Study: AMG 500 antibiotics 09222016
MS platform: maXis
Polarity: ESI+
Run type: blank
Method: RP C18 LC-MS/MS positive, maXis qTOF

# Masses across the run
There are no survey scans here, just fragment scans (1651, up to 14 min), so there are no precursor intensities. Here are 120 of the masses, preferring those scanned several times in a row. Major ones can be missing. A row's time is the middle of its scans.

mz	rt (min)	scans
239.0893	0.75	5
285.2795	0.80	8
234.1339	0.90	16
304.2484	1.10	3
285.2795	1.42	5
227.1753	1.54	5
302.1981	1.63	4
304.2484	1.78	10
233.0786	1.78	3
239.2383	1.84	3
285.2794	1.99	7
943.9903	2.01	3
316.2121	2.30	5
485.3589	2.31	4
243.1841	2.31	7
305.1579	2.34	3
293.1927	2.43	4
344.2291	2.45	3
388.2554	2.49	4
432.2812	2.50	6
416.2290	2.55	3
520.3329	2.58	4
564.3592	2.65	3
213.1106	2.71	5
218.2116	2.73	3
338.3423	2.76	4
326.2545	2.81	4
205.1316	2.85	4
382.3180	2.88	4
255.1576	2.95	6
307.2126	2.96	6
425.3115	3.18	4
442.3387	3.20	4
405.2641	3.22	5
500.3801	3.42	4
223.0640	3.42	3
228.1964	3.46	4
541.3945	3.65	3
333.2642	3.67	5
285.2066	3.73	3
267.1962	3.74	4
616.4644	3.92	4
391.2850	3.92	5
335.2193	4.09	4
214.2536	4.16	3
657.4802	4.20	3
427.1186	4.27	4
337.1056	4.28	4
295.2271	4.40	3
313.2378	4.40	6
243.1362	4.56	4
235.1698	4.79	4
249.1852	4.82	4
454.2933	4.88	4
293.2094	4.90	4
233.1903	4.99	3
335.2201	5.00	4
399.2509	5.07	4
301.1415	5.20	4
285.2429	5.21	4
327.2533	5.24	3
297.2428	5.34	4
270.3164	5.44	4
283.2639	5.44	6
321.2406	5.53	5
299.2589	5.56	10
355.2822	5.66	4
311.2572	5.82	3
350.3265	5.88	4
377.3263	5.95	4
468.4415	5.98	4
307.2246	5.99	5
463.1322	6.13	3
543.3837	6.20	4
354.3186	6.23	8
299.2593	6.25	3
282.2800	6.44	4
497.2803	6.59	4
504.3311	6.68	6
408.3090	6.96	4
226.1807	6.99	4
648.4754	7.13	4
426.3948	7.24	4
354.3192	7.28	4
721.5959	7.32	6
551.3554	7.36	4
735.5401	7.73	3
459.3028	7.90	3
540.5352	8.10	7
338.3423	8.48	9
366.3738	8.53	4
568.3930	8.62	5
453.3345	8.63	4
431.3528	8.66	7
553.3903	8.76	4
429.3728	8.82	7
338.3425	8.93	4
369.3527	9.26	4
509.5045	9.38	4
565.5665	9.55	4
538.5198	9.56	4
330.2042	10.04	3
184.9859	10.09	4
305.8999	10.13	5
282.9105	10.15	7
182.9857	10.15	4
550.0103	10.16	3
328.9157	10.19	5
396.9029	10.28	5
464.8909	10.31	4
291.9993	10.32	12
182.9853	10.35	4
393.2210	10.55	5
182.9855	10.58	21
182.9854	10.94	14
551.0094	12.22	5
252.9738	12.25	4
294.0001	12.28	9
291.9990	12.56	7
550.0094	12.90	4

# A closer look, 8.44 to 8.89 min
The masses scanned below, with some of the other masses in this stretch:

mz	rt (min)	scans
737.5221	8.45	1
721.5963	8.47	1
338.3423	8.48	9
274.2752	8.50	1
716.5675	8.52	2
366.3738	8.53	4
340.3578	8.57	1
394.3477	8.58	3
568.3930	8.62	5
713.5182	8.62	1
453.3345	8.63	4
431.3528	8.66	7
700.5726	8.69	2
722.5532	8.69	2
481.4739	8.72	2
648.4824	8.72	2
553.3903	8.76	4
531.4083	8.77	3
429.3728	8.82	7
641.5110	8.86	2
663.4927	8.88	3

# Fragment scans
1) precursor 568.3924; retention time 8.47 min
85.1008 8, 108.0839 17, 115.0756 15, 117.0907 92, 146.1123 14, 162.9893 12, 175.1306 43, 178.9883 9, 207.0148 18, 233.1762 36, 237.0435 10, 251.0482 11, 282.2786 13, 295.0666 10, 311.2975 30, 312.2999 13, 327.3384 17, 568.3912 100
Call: Low-mass fragments fit 115.0756 C6H11O2+, 85.1008 C6H13+. Formula: undetermined. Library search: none.

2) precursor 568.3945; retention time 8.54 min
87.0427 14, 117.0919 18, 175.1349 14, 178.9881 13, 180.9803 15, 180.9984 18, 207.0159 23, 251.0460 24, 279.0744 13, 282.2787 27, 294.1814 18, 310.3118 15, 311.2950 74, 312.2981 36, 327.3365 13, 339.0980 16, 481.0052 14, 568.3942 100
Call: Low-mass fragments fit 117.0919 C6H13O2+. Formula: undetermined. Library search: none.

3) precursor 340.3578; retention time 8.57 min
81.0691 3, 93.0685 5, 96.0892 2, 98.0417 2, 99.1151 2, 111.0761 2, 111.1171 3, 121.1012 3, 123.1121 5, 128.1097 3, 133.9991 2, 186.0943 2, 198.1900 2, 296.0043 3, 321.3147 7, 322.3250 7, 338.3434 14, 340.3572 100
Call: Tentative composition C22H46NO+.

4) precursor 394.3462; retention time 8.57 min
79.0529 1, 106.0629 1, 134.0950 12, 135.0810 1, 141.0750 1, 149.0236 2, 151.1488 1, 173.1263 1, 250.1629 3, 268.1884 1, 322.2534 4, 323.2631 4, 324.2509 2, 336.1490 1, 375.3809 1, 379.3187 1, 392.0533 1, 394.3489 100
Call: Composition C28H44N+; not identified further.

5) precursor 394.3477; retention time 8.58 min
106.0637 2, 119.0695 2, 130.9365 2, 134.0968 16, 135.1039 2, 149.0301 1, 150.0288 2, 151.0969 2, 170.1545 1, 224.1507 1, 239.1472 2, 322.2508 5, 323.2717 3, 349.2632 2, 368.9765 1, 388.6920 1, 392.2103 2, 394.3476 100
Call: Tentatively DODPA, CC(C)(C)CC(C)(C)c1ccc(Nc2ccc(C(C)(C)CC(C)(C)C)cc2)cc1 (C28H43N, [M+H]+). Confidence 0.59. Class: Benzene and substituted derivatives.
Candidates for C28H43N [M+H]+, with the chance of each: DODPA, CC(C)(C)CC(C)(C)c1ccc(Nc2ccc(C(C)(C)CC(C)(C)C)cc2)cc1 (0.59); CCC(C)CC(C)(C)c1ccc(Nc2ccc(C(C)(C)CC(C)(C)C)cc2)cc1 (0.05); something else (0.36)
Peak formulas, by exact mass: 394.3476 = C28H44N+ (precursor); 323.2717 = C24H35+ loss of C4H9N; 322.2508 = C23H32N+ loss of C5H12; 135.1039 = C9H13N+•; 134.0968 = C9H12N+

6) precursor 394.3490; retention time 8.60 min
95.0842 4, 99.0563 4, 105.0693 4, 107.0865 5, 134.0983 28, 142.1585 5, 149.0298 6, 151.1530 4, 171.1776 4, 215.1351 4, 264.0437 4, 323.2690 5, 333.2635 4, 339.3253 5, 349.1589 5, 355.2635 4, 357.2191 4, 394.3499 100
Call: Low-mass fragments fit 142.1585 C9H20N+, 107.0865 C8H11+, 105.0693 C8H9+, 99.0563 C4H7N2O+. Formula: undetermined. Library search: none.

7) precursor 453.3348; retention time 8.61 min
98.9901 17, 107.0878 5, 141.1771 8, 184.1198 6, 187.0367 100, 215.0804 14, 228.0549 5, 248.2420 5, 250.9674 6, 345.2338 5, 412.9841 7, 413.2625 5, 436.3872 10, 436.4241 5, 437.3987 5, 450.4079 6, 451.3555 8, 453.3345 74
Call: Tentative composition C28H46NaO3+. This ion alone may not settle the call. Confidence 0.79.
Peak formulas, by exact mass: 453.3345 = C28H46NaO3+ (precursor); 187.0367 = C9H8NaO3+

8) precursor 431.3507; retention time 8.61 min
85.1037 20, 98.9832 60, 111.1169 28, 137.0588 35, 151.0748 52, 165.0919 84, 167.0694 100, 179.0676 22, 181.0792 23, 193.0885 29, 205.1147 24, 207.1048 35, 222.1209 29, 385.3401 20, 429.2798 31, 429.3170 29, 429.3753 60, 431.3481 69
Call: Low-mass fragments fit 165.0919 C10H13O2+, 111.1169 C8H15+. Formula: undetermined. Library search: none.

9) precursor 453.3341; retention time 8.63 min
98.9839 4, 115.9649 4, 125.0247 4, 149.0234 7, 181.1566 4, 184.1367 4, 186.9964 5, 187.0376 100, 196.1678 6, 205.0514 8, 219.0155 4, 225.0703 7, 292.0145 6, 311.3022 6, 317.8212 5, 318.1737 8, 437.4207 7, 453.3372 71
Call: Tentative composition C28H46NaO3+. This ion alone may not settle the call. Confidence 0.80.
Peak formulas, by exact mass: 453.3372 = C28H46NaO3+ (precursor); 187.0376 = C9H8NaO3+; 149.0234 = C8H5O3+

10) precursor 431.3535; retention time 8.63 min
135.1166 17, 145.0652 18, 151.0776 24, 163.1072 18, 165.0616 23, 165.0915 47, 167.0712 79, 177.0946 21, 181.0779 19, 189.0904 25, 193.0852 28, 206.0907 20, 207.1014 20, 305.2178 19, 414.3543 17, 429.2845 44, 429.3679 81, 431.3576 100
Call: Low-mass fragments fit 167.0712 C9H11O3+, 163.1072 C6H15N2O3+, 135.1166 C10H15+. Formula: undetermined. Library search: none.

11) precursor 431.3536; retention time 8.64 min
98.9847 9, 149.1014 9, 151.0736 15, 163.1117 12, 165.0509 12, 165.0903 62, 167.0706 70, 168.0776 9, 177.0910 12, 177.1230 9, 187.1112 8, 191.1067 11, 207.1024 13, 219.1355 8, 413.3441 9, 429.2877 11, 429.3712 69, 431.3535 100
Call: Tentative composition C28H47O3+. This scan alone may not settle the call. Confidence 0.80.
Peak formulas, by exact mass: 431.3535 = C28H47O3+ (precursor); 207.1024 = C12H15O3+; 191.1067 = C12H15O2+; 187.1112 = C13H15O+; 177.0910 = C11H13O2+; 168.0776 = C9H12O3+•; 167.0706 = C9H11O3+; 165.0903 = C10H13O2+; 163.1117 = C11H15O+

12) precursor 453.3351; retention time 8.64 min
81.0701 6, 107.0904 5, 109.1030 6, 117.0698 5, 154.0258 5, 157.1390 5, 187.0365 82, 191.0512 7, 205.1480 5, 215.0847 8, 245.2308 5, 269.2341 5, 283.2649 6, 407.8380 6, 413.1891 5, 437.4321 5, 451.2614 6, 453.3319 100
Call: Tentative composition C28H46NaO3+. This ion alone may not settle the call. Confidence 0.80.
Peak formulas, by exact mass: 453.3319 = C28H46NaO3+ (precursor); 283.2649 = C18H35O2+ loss of C10H11NaO; 187.0365 = C9H8NaO3+; 117.0698 = C9H9+; 81.0701 = C6H9+

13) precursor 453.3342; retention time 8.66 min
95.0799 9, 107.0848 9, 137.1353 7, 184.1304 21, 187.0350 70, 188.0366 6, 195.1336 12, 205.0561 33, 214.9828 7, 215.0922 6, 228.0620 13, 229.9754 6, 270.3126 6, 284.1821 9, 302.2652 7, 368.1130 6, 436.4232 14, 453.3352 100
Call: Tentative composition C28H46NaO3+. This ion alone may not settle the call.

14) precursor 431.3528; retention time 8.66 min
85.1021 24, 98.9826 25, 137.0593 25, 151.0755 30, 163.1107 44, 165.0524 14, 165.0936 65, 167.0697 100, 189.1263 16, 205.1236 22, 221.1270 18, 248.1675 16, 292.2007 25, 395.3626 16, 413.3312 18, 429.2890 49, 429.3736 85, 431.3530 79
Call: Tentative composition C28H47O3+.

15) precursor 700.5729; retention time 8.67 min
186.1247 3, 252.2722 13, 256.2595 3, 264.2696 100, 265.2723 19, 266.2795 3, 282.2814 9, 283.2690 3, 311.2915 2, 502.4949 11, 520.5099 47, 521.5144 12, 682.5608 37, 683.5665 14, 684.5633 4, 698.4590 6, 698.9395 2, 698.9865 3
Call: Fragments are those of a hexosylceramide. Mass fits HexCer 18:1;O2/16:0, C40H77NO8, as [M+H]+. Double-bond positions are not determined.
Peak formulas, by exact mass: 682.5608 = C40H76NO7+ loss of H2O; 520.5099 = C34H66NO2+ loss of C6H12O6; 502.4949 = C34H64NO+ loss of C6H14O7; 264.2696 = C18H34N+

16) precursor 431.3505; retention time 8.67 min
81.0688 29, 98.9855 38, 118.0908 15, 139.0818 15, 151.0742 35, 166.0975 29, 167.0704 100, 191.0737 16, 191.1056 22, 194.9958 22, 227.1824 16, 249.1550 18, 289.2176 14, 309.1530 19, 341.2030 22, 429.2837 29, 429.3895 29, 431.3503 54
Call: Tentative composition C28H47O3+. This scan alone may not settle the call. Some main peaks are unassigned, so the spectrum may be mixed.

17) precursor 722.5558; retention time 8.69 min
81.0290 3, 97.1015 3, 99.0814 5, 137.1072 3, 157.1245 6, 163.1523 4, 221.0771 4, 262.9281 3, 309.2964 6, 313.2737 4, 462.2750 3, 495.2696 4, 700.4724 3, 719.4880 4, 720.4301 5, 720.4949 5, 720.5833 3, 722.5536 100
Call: Comes out with scan 15, and the two masses fit one molecule, C40H77NO8, as [M+H]+ there and [M+Na]+ here. The ion is then C40H77NNaO8+.

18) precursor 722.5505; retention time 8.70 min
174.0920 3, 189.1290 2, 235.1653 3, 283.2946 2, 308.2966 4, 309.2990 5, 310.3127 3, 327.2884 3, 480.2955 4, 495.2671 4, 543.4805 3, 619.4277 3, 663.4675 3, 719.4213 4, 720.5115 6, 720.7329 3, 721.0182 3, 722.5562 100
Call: Comes out with scan 15, and together they fit one molecule, C40H77NO8, as [M+H]+ there and [M+Na]+ here. So this ion is probably C40H77NNaO8+.

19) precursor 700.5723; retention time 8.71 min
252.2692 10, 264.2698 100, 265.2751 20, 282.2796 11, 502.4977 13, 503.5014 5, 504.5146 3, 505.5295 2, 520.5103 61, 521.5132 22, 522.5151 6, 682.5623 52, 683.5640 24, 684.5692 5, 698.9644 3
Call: Fragments are those of a hexosylceramide. Mass fits HexCer 18:1;O2/16:0, C40H77NO8, as [M+H]+. Double-bond positions are not determined.
Peak formulas, by exact mass: 682.5623 = C40H76NO7+ loss of H2O; 520.5103 = C34H66NO2+ loss of C6H12O6; 502.4977 = C34H64NO+ loss of C6H14O7; 282.2796 = C18H36NO+; 264.2698 = C18H34N+; 252.2692 = C17H34N+

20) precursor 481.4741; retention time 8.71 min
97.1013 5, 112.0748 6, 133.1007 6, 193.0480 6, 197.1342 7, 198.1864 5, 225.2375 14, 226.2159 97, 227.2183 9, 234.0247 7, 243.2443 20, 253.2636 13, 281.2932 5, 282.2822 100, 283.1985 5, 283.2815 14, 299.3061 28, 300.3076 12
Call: Low-mass fragments fit 133.1007 C10H13+, 97.1013 C7H13+. Formula: undetermined. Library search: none.

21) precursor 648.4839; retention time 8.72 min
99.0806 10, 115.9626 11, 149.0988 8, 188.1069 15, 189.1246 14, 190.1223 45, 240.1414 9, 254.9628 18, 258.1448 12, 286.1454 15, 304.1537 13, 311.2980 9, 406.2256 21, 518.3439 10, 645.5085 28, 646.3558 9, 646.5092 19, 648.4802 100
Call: Formula: undetermined. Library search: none.

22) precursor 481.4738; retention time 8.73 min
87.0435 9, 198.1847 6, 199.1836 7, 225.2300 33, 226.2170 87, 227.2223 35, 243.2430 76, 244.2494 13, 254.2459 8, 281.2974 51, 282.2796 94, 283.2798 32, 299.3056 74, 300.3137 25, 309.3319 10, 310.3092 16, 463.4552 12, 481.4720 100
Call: Ion C30H61N2O2+, likely [M+H]+ of C30H60N2O2; structure open. Confidence 0.93.
Candidates for C30H60N2O2 [M+H]+, with the chance of each: CCCCCCCCCCCCCCCC(=O)NCCNC(=O)CCCCCCCCCCC (in silico) (0.18); something else (0.82)
Peak formulas, by exact mass: 481.4720 = C30H61N2O2+ (precursor); 310.3092 = C20H40NO+ loss of C10H21NO; 299.3056 = C18H39N2O+ loss of C12H22O; 282.2796 = C18H36NO+ loss of C12H25NO; 243.2430 = C14H31N2O+; 226.2170 = C14H28NO+; 198.1847 = C12H24NO+; 87.0435 = C4H7O2+

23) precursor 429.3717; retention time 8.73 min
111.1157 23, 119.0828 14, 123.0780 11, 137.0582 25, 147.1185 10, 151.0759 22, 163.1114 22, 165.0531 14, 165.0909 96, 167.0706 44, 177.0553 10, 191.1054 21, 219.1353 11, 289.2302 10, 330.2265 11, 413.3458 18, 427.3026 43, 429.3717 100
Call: Tentative composition C29H49O2+.

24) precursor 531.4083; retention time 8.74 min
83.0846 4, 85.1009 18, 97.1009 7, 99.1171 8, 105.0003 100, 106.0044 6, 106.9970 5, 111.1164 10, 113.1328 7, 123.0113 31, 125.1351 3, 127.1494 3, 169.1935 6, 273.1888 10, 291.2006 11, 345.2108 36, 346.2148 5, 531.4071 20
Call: Level 2: C30H58O5S | [M+H]+ | CCCCCCCCCCCCOC(=O)CCSCCC(=O)OCCCCCCC(O)CCCCC Branching and double-bond position are not determined by this spectrum. Belongs to Carboxylic acids and derivatives.
Peak formulas, by exact mass: 345.2108 = C18H33O4S+ loss of C12H26O; 291.2006 = C15H31O3S+; 273.1888 = C15H29O2S+; 123.0113 = C3H7O3S+; 113.1328 = C8H17+; 111.1164 = C8H15+; 105.0003 = C3H5O2S+; 99.1171 = C7H15+; 97.1009 = C7H13+; 85.1009 = C6H13+; 83.0846 = C6H11+

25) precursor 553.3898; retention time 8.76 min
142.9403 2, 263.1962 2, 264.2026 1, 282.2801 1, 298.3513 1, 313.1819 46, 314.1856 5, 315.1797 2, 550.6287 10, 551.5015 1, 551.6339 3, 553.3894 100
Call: Comes out with scan 24, and together they fit one molecule, C30H58O5S, as [M+H]+ there and [M+Na]+ here. That would make the ion C30H58NaO5S+.
Candidates for C30H58O5S [M+Na]+, with the chance of each: Didodecyl 3,3'-sulphinylbispropionate, CCCCCCCCCCCCOC(=O)CC[S+]([O-])CCC(=O)OCCCCCCCCCCCC (0.37); something else (0.63)

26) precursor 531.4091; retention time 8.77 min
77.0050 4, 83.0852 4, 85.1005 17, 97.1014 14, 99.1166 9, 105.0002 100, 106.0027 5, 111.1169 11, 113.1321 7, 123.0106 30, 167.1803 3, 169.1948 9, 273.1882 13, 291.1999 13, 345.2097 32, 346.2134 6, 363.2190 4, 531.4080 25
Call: [M+H]+ of C30H58O5S; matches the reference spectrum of CCCCCCCCCCCCOC(=O)CCSCCC(=O)OCCCCCCC(O)CCCCC. Chain, branch and double-bond positions are not determined. Belongs to Carboxylic acids and derivatives.
Peak formulas, by exact mass: 531.4080 = C30H59O5S+ (precursor); 363.2190 = C18H35O5S+ loss of C12H24; 345.2097 = C18H33O4S+ loss of C12H26O; 291.1999 = C15H31O3S+; 273.1882 = C15H29O2S+; 169.1948 = C12H25+; 167.1803 = C12H23+; 123.0106 = C3H7O3S+; 113.1321 = C8H17+; 111.1169 = C8H15+; 105.0002 = C3H5O2S+; 99.1166 = C7H15+; 97.1014 = C7H13+; 85.1005 = C6H13+; 83.0852 = C6H11+; 77.0050 = C2H5OS+

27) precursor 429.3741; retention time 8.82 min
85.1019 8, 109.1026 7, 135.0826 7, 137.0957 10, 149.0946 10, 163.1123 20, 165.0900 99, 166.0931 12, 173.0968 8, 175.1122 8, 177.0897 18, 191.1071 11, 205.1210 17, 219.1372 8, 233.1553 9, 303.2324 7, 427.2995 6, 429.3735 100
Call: Composition C29H49O2+; not identified further. Confidence 0.99. Class: Prenol lipids.
Peak formulas, by exact mass: 429.3735 = C29H49O2+ (precursor); 303.2324 = C20H31O2+ loss of C9H18; 219.1372 = C14H19O2+; 205.1210 = C13H17O2+; 191.1071 = C12H15O2+; 175.1122 = C12H15O+; 173.0968 = C12H13O+; 165.0900 = C10H13O2+; 163.1123 = C11H15O+; 137.0957 = C9H13O+; 85.1019 = C6H13+

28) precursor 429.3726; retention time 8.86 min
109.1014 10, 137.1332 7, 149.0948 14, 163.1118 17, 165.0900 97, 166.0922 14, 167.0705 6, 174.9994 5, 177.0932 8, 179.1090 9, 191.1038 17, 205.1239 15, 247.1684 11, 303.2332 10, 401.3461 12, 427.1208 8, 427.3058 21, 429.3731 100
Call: Composition C29H49O2+; not identified further. Confidence 0.99.
Peak formulas, by exact mass: 429.3731 = C29H49O2+ (precursor); 303.2332 = C20H31O2+ loss of C9H18; 247.1684 = C16H23O2+ loss of C13H26; 165.0900 = C10H13O2+; 163.1118 = C11H15O+; 137.1332 = C10H17+; 109.1014 = C8H13+

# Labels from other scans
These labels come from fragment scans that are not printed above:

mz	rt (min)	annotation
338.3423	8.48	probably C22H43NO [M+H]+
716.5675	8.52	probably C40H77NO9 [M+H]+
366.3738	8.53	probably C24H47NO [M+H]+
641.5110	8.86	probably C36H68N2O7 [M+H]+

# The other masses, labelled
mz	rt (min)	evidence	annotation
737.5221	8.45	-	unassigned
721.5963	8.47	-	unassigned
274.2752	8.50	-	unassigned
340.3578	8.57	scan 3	tentatively C22H46NO+
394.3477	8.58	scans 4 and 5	tentatively DODPA, C28H43N [M+H]+, usually a lab contaminant
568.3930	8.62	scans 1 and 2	unassigned
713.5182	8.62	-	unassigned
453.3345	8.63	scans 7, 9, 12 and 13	tentatively C28H46NaO3+
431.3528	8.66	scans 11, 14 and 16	tentatively C28H47O3+
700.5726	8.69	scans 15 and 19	HexCer 18:1;O2/16:0, C40H77NO8 [M+H]+
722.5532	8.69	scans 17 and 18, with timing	probably [M+Na]+ of the molecule that gives 700.5726 (HexCer 18:1;O2/16:0)
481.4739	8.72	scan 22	probably C30H60N2O2 [M+H]+
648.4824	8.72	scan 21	unassigned
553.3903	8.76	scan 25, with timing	probably [M+Na]+ of the molecule that gives 531.4083 (putatively CCCCCCCCCCCCOC(=O)CCSCCC(=O)OCCCCCCC(O)CCCCC or an isomer), usually a lab contaminant
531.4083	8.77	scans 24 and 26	putatively CCCCCCCCCCCCOC(=O)CCSCCC(=O)OCCCCCCC(O)CCCCC or an isomer, C30H58O5S [M+H]+, usually a lab contaminant
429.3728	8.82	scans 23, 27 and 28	tentatively C29H49O2+
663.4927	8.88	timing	probably [M+Na]+ of the molecule that gives 641.5110 (C36H68N2O7)

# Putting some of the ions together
- At 8.69 min, 2 masses probably come from one molecule, HexCer 18:1;O2/16:0 (C40H77NO8): 700.5726 [M+H]+ and 722.5532 [M+Na]+.
- At 8.77 min, 2 masses probably come from one molecule, putatively CCCCCCCCCCCCOC(=O)CCSCCC(=O)OCCCCCCC(O)CCCCC or an isomer (C30H58O5S), usually a lab contaminant: 531.4083 [M+H]+ and 553.3903 [M+Na]+.
- At 8.86 min, 2 masses probably come from one molecule, C36H68N2O7: 641.5110 [M+H]+ and 663.4927 [M+Na]+.